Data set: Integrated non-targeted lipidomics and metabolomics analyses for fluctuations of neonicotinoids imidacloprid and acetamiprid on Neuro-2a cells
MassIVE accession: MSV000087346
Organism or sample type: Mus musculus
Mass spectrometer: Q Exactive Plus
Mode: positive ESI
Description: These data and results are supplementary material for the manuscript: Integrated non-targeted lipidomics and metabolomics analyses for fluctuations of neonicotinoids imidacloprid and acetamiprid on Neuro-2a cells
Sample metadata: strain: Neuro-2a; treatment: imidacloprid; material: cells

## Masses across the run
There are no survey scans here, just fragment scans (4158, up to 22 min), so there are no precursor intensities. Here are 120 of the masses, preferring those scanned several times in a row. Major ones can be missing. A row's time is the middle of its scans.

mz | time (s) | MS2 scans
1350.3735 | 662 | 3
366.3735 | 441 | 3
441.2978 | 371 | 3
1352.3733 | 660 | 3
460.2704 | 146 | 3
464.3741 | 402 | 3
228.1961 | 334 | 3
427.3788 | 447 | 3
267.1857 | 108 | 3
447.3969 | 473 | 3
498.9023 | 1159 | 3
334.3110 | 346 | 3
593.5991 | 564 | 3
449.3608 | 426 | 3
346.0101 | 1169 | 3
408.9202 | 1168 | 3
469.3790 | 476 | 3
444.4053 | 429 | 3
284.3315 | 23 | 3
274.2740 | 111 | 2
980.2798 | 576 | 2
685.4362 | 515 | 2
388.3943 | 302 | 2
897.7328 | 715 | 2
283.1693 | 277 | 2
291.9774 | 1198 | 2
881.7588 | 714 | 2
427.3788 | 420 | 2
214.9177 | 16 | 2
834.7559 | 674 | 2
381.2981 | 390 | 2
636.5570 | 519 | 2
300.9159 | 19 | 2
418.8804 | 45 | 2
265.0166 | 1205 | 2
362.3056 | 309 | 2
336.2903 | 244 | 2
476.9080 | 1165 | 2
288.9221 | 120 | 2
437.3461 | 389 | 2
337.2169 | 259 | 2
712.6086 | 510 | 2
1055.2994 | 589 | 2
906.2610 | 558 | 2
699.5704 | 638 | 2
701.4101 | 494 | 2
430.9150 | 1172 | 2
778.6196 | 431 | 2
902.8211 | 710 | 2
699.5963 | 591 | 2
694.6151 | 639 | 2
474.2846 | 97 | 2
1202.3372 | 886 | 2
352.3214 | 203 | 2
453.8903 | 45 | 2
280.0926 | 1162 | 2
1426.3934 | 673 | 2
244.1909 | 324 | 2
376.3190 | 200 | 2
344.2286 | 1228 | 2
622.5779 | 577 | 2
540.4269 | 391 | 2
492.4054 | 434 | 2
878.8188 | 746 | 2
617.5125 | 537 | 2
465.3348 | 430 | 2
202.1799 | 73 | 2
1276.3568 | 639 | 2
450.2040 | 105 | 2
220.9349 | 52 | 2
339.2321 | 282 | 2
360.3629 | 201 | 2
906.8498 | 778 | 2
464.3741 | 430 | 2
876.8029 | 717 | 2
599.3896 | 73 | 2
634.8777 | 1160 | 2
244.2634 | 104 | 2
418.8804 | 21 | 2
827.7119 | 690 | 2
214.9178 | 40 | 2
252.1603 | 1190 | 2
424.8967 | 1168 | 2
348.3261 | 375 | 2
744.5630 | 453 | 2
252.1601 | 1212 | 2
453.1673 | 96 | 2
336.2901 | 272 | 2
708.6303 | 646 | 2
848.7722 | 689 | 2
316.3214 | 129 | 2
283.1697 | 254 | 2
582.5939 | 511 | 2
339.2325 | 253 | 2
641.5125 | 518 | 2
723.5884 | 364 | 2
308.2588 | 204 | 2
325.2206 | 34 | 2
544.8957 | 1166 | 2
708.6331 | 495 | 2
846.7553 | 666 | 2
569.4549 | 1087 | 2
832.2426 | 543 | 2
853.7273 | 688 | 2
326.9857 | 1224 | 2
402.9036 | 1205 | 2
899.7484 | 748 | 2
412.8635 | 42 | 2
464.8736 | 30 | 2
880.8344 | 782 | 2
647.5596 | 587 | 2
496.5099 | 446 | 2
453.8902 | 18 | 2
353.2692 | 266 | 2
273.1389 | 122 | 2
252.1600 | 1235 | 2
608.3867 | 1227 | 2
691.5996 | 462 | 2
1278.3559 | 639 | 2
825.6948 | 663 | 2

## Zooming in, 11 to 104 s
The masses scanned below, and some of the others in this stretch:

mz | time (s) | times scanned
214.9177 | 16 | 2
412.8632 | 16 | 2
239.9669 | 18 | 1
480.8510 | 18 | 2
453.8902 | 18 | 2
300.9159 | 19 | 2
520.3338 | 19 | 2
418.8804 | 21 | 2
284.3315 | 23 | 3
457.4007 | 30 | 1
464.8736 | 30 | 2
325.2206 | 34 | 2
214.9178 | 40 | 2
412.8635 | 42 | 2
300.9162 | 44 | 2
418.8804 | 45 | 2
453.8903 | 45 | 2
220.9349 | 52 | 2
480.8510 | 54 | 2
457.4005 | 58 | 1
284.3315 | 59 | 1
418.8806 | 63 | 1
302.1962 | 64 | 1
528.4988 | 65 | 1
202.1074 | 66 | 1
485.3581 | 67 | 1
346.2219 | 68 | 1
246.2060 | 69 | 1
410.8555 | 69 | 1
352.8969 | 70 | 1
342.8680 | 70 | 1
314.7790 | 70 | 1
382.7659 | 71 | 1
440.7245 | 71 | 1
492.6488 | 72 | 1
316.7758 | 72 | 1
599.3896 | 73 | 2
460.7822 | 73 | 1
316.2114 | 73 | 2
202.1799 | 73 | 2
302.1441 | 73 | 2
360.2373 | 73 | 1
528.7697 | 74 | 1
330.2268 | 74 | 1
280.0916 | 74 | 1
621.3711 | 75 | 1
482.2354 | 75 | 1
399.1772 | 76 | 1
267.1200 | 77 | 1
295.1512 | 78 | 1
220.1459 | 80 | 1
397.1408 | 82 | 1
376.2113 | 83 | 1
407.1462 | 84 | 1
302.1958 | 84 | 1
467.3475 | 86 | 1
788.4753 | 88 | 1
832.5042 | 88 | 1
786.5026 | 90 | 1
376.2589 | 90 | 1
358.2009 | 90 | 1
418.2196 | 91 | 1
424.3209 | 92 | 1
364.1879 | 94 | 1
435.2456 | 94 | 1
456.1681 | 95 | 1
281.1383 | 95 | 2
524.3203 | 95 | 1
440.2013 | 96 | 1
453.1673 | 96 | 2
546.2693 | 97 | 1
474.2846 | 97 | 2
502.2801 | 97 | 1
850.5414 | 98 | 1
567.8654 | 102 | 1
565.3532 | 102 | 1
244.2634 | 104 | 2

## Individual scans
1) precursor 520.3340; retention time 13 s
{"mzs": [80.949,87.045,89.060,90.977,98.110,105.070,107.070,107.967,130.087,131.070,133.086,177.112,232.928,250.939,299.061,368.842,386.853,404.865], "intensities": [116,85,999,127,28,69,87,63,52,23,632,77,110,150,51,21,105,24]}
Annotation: The ion is C22H50NO12+.
Peak formulas, by exact mass: 177.112: C8H17O4+; 133.086: C6H13O3+; 107.070: C4H11O3+; 105.070: C8H9+; 89.060: C4H9O2+; 87.045: C4H7O2+

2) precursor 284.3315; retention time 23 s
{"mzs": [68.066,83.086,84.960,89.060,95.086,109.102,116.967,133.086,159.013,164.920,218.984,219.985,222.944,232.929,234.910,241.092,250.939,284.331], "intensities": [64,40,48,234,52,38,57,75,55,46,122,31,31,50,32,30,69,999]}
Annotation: Low-mass fragments fit 83.086 C6H11+.

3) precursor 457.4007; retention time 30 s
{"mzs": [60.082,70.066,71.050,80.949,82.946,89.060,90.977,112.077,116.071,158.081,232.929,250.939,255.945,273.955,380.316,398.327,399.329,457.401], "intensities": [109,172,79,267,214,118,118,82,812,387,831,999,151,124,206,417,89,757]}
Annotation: Low-mass fragments fit 116.071 C5H10NO2+, 112.077 C6H10NO+, 89.060 C4H9O2+, 71.050 C4H7O+, 70.066 C4H8N+. Often a marker: 70.066 (proline immonium); isomers are possible.

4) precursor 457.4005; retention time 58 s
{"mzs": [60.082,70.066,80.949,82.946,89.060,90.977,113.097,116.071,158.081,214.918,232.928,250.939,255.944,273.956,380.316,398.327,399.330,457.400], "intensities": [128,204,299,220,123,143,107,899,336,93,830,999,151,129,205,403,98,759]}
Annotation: Low-mass fragments fit 116.071 C5H10NO2+, 113.097 C7H13O+, 89.060 C4H9O2+, 70.066 C4H8N+. Often a marker: 70.066 (proline immonium); isomers are possible.

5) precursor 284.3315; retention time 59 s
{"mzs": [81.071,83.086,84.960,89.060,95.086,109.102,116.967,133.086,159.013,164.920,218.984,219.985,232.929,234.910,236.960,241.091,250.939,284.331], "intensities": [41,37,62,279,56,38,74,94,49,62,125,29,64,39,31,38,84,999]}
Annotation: Low-mass fragments fit 83.086 C6H11+, 81.071 C6H9+.

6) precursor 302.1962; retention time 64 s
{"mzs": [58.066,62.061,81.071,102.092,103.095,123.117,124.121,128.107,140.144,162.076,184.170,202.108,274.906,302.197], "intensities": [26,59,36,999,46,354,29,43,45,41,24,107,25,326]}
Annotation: The ion is C15H28NO5+.
Peak formulas, by exact mass: 302.197: precursor; 202.108: C9H16NO4+; 162.076: C6H12NO4+; 140.144: C9H18N+; 128.107: C7H14NO+; 102.092: C5H12NO+; 62.061: C2H8NO+

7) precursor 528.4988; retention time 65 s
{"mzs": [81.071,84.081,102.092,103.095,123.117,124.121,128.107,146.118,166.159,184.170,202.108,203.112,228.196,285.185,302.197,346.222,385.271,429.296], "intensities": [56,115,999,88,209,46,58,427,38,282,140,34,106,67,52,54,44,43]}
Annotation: Ion formula probably C32H66NO4+. Another ion of the same compound would help confirm this.
Peak formulas, by exact mass: 228.196: C13H26NO2+; 184.170: C11H22NO+; 81.071: C6H9+

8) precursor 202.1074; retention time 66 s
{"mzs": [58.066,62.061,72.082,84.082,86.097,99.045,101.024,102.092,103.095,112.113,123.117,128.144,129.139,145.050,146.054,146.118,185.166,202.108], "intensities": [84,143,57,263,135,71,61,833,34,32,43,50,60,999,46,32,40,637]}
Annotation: The ion is C9H16NO4+.
Peak formulas, by exact mass: 202.108: precursor; 145.050: C6H9O4+ (C3H7N lost); 102.092: C5H12NO+; 101.024: C4H5O3+; 99.045: C5H7O2+; 86.097: C5H12N+; 84.082: C5H10N+; 72.082: C4H10N+; 62.061: C2H8NO+; 58.066: C3H8N+

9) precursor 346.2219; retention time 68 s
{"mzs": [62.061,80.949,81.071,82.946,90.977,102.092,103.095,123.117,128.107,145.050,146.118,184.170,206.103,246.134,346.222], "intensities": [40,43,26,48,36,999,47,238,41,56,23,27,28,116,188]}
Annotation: Likely formula C17H31NO6 ([M+H]+, ion C17H32NO6+).
Peak formulas, by exact mass: 346.222: precursor; 246.134: C11H20NO5+; 145.050: C6H9O4+; 128.107: C7H14NO+; 102.092: C5H12NO+; 62.061: C2H8NO+
Chance of each structure for C17H31NO6 [M+H]+: CC1(C)CC(OC(=O)CCC(=O)OCCO)CC(C)(C)N1CCO (in silico) 0.16; CC1(C)CC(OCCOC(=O)CCC(=O)O)CC(C)(C)N1CCO (in silico) 0.05; not listed 0.79

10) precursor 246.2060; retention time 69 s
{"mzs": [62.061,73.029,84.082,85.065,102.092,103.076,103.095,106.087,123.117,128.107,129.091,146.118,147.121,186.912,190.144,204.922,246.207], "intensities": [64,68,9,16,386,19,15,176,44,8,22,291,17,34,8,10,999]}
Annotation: Likely formula C13H27NO3 ([M+H]+, ion C13H28NO3+).
Peak formulas, by exact mass: 246.207: precursor; 146.118: C7H16NO2+; 129.091: C7H13O2+; 106.087: C4H12NO2+; 103.076: C5H11O2+; 102.092: C5H12NO+; 85.065: C5H9O+; 73.029: C3H5O2+; 62.061: C2H8NO+
Chance of each structure for C13H27NO3 [M+H]+: CC1(C)CC(O)CC(C)(C)N1CCOCCO (in silico) 0.18; CC1(C)CC(OCCO)CC(C)(C)N1CCO 0.05; CC(C)(O)CON1C(C)(C)CC(O)CC1(C)C 0.03; not listed 0.74

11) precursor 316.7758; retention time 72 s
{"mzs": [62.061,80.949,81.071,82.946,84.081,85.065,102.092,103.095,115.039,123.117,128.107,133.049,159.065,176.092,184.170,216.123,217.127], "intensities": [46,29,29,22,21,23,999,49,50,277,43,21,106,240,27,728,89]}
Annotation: Low-mass fragments fit 102.092 C5H12NO+.

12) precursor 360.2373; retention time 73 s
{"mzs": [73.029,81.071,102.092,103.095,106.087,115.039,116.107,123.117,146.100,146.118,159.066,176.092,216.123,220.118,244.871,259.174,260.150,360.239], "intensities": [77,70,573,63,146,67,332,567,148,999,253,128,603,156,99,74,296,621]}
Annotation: Likely formula C18H33NO6 ([M+H]+, ion C18H34NO6+).
Peak formulas, by exact mass: 360.239: precursor; 260.150: C12H22NO5+; 220.118: C9H18NO5+; 216.123: C10H18NO4+; 176.092: C7H14NO4+; 159.066: C7H11O4+; 146.118: C7H16NO2+; 116.107: C6H14NO+; 115.039: C5H7O3+; 106.087: C4H12NO2+; 102.092: C5H12NO+; 81.071: C6H9+; 73.029: C3H5O2+
Chance of each structure for C18H33NO6 [M+H]+: COC(=O)CCC(=O)OC1CC(C)(C)N(OCC(C)(C)O)C(C)(C)C1 0.34; CC(C)(O)CON1C(C)(C)CC(OC(=O)CCCC(=O)O)CC1(C)C 0.11; not listed 0.55

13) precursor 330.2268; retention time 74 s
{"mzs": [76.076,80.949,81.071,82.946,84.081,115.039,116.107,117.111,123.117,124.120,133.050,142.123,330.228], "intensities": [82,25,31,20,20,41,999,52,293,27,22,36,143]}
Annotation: Likely formula C17H31NO5 ([M+H]+, ion C17H32NO5+). Class: Fatty Acyls.
Peak formulas, by exact mass: 330.228: precursor; 116.107: C6H14NO+; 115.039: C5H7O3+; 76.076: C3H10NO+
Chance of each structure for C17H31NO5 [M+H]+: COCCN1C(C)(C)CC(OC(=O)CCCC(=O)O)CC1(C)C (in silico) 0.09; COCCN1C(C)(C)CC(OC(=O)CCC(=O)OC)CC1(C)C (in silico) 0.06; not listed 0.85

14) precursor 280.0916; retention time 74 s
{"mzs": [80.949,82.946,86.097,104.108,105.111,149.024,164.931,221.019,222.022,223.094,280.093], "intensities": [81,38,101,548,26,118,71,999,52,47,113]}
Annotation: Glycero-3-phosphocholine, C[N+](C)(C)CCOP(=O)([O-])OCC(O)CO or a close isomer (C8H20NO6P, [M+Na]+). Class: Glycerophospholipids.
Peak formulas, by exact mass: 280.093: precursor; 221.019: C5H11NaO6P+ (C3H9N lost); 104.108: C5H14NO+; 86.097: C5H12N+
Chance of each structure for C8H20NO6P [M+Na]+: Glycero-3-phosphocholine, C[N+](C)(C)CCOP(=O)([O-])OCC(O)CO 0.44; beta-glycerylphosphocholine, C[N+](C)(C)CCOP(=O)([O-])OC(CO)CO 0.04; not listed 0.52

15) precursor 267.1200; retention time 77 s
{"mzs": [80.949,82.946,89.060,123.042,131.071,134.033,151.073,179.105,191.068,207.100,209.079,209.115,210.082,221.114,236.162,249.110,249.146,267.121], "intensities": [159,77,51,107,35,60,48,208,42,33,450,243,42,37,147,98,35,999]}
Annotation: Ion formula probably C12H20NaO5+. This spectrum alone may not be enough to confirm it.
Peak formulas, by exact mass: 267.121: precursor; 209.115: C10H18NaO3+ (C2H2O2 lost); 209.079: C9H14NaO4+ (C3H6O lost); 207.100: C10H16NaO3+ (C2H4O2 lost); 191.068: C9H12NaO3+ (C3H8O2 lost); 179.105: C9H16NaO2+ (C3H4O3 lost); 151.073: C7H12NaO2+; 131.071: C6H11O3+; 123.042: C5H8NaO2+; 89.060: C4H9O2+

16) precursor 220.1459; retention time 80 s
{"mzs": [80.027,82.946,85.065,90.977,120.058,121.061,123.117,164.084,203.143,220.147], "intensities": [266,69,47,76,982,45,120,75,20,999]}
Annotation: Likely formula C11H22ClNO ([M+H]+, ion C11H23ClNO+). Class: Piperidines.
Peak formulas, by exact mass: 220.147: precursor; 164.084: C7H15ClNO+ (C4H8 lost); 120.058: C5H11ClN+; 85.065: C5H9O+; 80.027: C2H7ClN+
Chance of each structure for C11H22ClNO [M+H]+: CC1(C)CC(O)CC(C)(C)N1CCCl (in silico) 0.18; not listed 0.82

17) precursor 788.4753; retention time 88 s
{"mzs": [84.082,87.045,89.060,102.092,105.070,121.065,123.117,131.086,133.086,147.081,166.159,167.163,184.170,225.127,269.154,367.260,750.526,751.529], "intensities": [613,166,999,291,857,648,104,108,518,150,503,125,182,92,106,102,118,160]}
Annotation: Low-mass fragments fit 166.159 C11H20N+, 133.086 C6H13O3+, 131.086 C10H11+, 121.065 C8H9O+, 105.070 C8H9+, 102.092 C5H12NO+, 89.060 C4H9O2+, 87.045 C4H7O2+, 84.082 C5H10N+. Often a marker: 133.086 (polyethylene glycol unit), 89.060 (polyethylene glycol unit), 84.082 (lysine or pipecolate immonium); isomers are possible.

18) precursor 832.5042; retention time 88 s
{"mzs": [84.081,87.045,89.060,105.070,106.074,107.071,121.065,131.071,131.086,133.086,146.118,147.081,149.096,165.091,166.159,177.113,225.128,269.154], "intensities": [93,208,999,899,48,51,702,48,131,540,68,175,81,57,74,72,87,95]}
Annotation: Likely formula C42H70O15 ([M+NH4]+, ion C42H74NO15+).
Peak formulas, by exact mass: 269.154: C18H21O2+; 225.128: C16H17O+; 177.113: C8H17O4+; 166.159: C11H20N+; 165.091: C10H13O2+; 149.096: C10H13O+; 147.081: C10H11O+; 133.086: C6H13O3+; 131.086: C10H11+; 131.071: C6H11O3+; 121.065: C8H9O+; 107.071: C4H11O3+; 105.070: C8H9+; 89.060: C4H9O2+; 87.045: C4H7O2+

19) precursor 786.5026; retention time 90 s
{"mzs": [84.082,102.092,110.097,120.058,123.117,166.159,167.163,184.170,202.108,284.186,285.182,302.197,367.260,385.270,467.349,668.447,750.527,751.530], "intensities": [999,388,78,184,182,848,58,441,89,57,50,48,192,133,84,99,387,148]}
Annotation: Neutral losses: HCl to 750.527. Low-mass fragments fit 166.159 C11H20N+, 110.097 C7H12N+, 102.092 C5H12NO+, 84.082 C5H10N+. Often a marker: 84.082 (lysine or pipecolate immonium); isomers are possible.

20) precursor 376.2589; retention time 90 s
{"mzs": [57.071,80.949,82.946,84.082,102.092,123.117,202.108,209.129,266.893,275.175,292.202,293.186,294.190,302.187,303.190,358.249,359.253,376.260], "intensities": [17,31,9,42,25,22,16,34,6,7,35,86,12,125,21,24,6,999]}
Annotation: Likely CC(C)(C)C(=O)Nc1cc(NC(=O)C(C)(C)C)cc(NC(=O)C(C)(C)C)c1 (C21H33N3O3, [M+H]+).
Peak formulas, by exact mass: 376.260: precursor; 358.249: C21H32N3O2+ (H2O lost); 302.187: C17H24N3O2+ (C4H10O lost); 292.202: C16H26N3O2+ (piece *Nc1cc(NC(=O)C(C)(C)C)cc(NC(=O)C(C)(C)C)c1); 209.129: C11H17N2O2+; 102.092: C5H12NO+ (piece *NC(=O)C(C)(C)C); 84.082: C5H10N+; 57.071: C4H9+ (piece *C(C)(C)C)
Chance of each structure for C21H33N3O3 [M+H]+: CC(C)(C)C(=O)Nc1cc(NC(=O)C(C)(C)C)cc(NC(=O)C(C)(C)C)c1 0.73; not listed 0.27

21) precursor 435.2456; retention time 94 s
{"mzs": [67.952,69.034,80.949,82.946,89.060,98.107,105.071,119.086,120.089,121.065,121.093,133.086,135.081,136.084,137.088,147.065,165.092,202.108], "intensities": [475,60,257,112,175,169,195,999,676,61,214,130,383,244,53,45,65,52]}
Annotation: Low-mass fragments fit 119.086 C9H11+, 105.071 C8H9+, 89.060 C4H9O2+, 69.034 C4H5O+. Often a marker: 89.060 (polyethylene glycol unit); isomers are possible.

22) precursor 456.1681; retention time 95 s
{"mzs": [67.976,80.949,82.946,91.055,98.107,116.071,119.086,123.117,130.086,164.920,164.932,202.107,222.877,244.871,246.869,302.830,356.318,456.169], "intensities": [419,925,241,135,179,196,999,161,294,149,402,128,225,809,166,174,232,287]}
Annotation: Low-mass fragments fit 119.086 C9H11+, 116.071 C5H10NO2+, 91.055 C7H7+.

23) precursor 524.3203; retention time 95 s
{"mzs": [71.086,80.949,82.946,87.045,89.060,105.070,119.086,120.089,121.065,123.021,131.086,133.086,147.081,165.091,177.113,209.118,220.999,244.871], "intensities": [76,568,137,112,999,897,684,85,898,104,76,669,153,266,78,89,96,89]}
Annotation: Ion formula probably C28H46NO8+.
Peak formulas, by exact mass: 209.118: C12H17O3+; 165.091: C10H13O2+; 147.081: C10H11O+; 131.086: C10H11+; 121.065: C8H9O+; 119.086: C9H11+; 105.070: C8H9+; 87.045: C4H7O2+; 71.086: C5H11+

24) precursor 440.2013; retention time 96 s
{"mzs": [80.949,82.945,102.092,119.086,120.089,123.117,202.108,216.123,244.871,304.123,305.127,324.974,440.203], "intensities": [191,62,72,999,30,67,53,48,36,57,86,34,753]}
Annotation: Low-mass fragments fit 119.086 C9H11+, 102.092 C5H12NO+.

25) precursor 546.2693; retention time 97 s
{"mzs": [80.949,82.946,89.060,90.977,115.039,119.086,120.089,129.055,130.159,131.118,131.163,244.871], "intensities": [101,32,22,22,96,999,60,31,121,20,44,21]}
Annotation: Low-mass fragments fit 130.159 C8H20N+, 119.086 C9H11+, 115.039 C5H7O3+.

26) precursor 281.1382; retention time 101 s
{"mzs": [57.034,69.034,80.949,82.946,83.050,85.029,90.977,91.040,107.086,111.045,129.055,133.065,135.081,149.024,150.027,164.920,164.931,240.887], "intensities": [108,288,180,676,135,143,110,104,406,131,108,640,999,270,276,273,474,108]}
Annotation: Ion formula probably C15H21O5+.
Peak formulas, by exact mass: 149.024: C8H5O3+; 135.081: C9H11O+; 133.065: C9H9O+; 129.055: C6H9O3+; 111.045: C6H7O2+; 107.086: C8H11+; 91.040: C3H7O3+; 85.029: C4H5O2+; 83.050: C5H7O+; 69.034: C4H5O+; 57.034: C3H5O+

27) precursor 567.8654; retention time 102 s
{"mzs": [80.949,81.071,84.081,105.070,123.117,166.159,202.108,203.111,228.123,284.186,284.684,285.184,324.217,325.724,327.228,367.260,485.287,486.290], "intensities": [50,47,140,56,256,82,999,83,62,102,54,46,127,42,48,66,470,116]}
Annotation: Low-mass fragments fit 166.159 C11H20N+, 105.070 C8H9+, 84.081 C5H10N+.

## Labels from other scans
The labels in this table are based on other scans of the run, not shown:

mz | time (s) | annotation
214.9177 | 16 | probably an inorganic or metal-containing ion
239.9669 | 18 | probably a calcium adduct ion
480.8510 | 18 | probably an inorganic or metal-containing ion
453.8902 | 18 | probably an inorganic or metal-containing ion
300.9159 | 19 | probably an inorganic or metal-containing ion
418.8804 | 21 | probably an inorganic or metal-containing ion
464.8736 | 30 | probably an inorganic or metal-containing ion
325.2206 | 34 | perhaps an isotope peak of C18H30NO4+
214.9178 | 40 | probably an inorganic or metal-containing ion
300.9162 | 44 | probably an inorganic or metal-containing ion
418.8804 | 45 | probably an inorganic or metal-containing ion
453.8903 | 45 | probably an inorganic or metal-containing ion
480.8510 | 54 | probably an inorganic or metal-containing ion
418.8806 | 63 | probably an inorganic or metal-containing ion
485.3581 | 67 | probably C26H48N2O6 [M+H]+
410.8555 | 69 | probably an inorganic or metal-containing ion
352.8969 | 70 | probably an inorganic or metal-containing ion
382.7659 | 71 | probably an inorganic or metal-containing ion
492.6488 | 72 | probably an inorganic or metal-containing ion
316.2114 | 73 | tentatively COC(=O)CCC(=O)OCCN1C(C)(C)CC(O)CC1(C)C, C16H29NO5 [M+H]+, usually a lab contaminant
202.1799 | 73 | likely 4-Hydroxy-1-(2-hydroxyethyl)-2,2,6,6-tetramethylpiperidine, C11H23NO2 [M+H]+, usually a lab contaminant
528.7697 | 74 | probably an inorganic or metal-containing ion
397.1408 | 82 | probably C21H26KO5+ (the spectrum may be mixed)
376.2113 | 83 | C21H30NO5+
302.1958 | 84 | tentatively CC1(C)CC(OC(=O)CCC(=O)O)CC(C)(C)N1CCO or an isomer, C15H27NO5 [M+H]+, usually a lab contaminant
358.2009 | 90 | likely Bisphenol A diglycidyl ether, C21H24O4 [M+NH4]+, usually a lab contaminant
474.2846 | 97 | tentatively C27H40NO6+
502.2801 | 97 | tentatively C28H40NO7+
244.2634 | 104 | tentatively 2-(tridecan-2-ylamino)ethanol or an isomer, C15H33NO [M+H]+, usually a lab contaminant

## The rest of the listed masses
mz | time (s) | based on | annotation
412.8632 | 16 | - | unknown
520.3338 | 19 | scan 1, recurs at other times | C22H50NO12+ (perhaps background, or a peak's tail)
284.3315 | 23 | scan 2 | unknown
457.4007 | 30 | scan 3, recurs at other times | unknown (perhaps background, or a peak's tail)
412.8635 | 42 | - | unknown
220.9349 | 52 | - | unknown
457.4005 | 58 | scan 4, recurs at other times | unknown (perhaps background, or a peak's tail)
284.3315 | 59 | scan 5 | unknown
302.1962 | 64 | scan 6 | C15H28NO5+
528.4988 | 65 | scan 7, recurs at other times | tentatively C32H66NO4+ (perhaps background, or a peak's tail)
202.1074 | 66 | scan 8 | C9H16NO4+
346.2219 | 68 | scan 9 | probably C17H31NO6 [M+H]+
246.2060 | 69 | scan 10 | probably C13H27NO3 [M+H]+
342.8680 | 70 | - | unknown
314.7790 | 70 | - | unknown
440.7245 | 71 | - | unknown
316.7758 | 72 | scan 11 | unknown
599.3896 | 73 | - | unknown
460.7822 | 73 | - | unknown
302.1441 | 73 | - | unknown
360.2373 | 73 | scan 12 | probably C18H33NO6 [M+H]+
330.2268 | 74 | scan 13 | probably C17H31NO5 [M+H]+
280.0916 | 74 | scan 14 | Glycero-3-phosphocholine or an isomer, C8H20NO6P [M+Na]+
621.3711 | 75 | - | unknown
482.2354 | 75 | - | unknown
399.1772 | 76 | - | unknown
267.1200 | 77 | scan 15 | tentatively C12H20NaO5+
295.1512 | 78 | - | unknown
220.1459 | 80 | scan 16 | probably C11H22ClNO [M+H]+
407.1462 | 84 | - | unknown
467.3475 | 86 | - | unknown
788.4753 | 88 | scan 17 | unknown
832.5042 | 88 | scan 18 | probably C42H70O15 [M+NH4]+
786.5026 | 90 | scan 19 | unknown
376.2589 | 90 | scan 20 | likely CC(C)(C)C(=O)Nc1cc(NC(=O)C(C)(C)C)cc(NC(=O)C(C)(C)C)c1, C21H33N3O3 [M+H]+, usually a lab contaminant
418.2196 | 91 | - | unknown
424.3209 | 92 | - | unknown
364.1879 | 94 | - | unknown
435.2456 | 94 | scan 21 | unknown
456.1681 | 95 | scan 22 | unknown
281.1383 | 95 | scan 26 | tentatively C15H21O5+
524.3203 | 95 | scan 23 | tentatively C28H46NO8+
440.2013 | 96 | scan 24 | unknown
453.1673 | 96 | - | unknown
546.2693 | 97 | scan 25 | unknown
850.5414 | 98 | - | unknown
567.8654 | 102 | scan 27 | unknown
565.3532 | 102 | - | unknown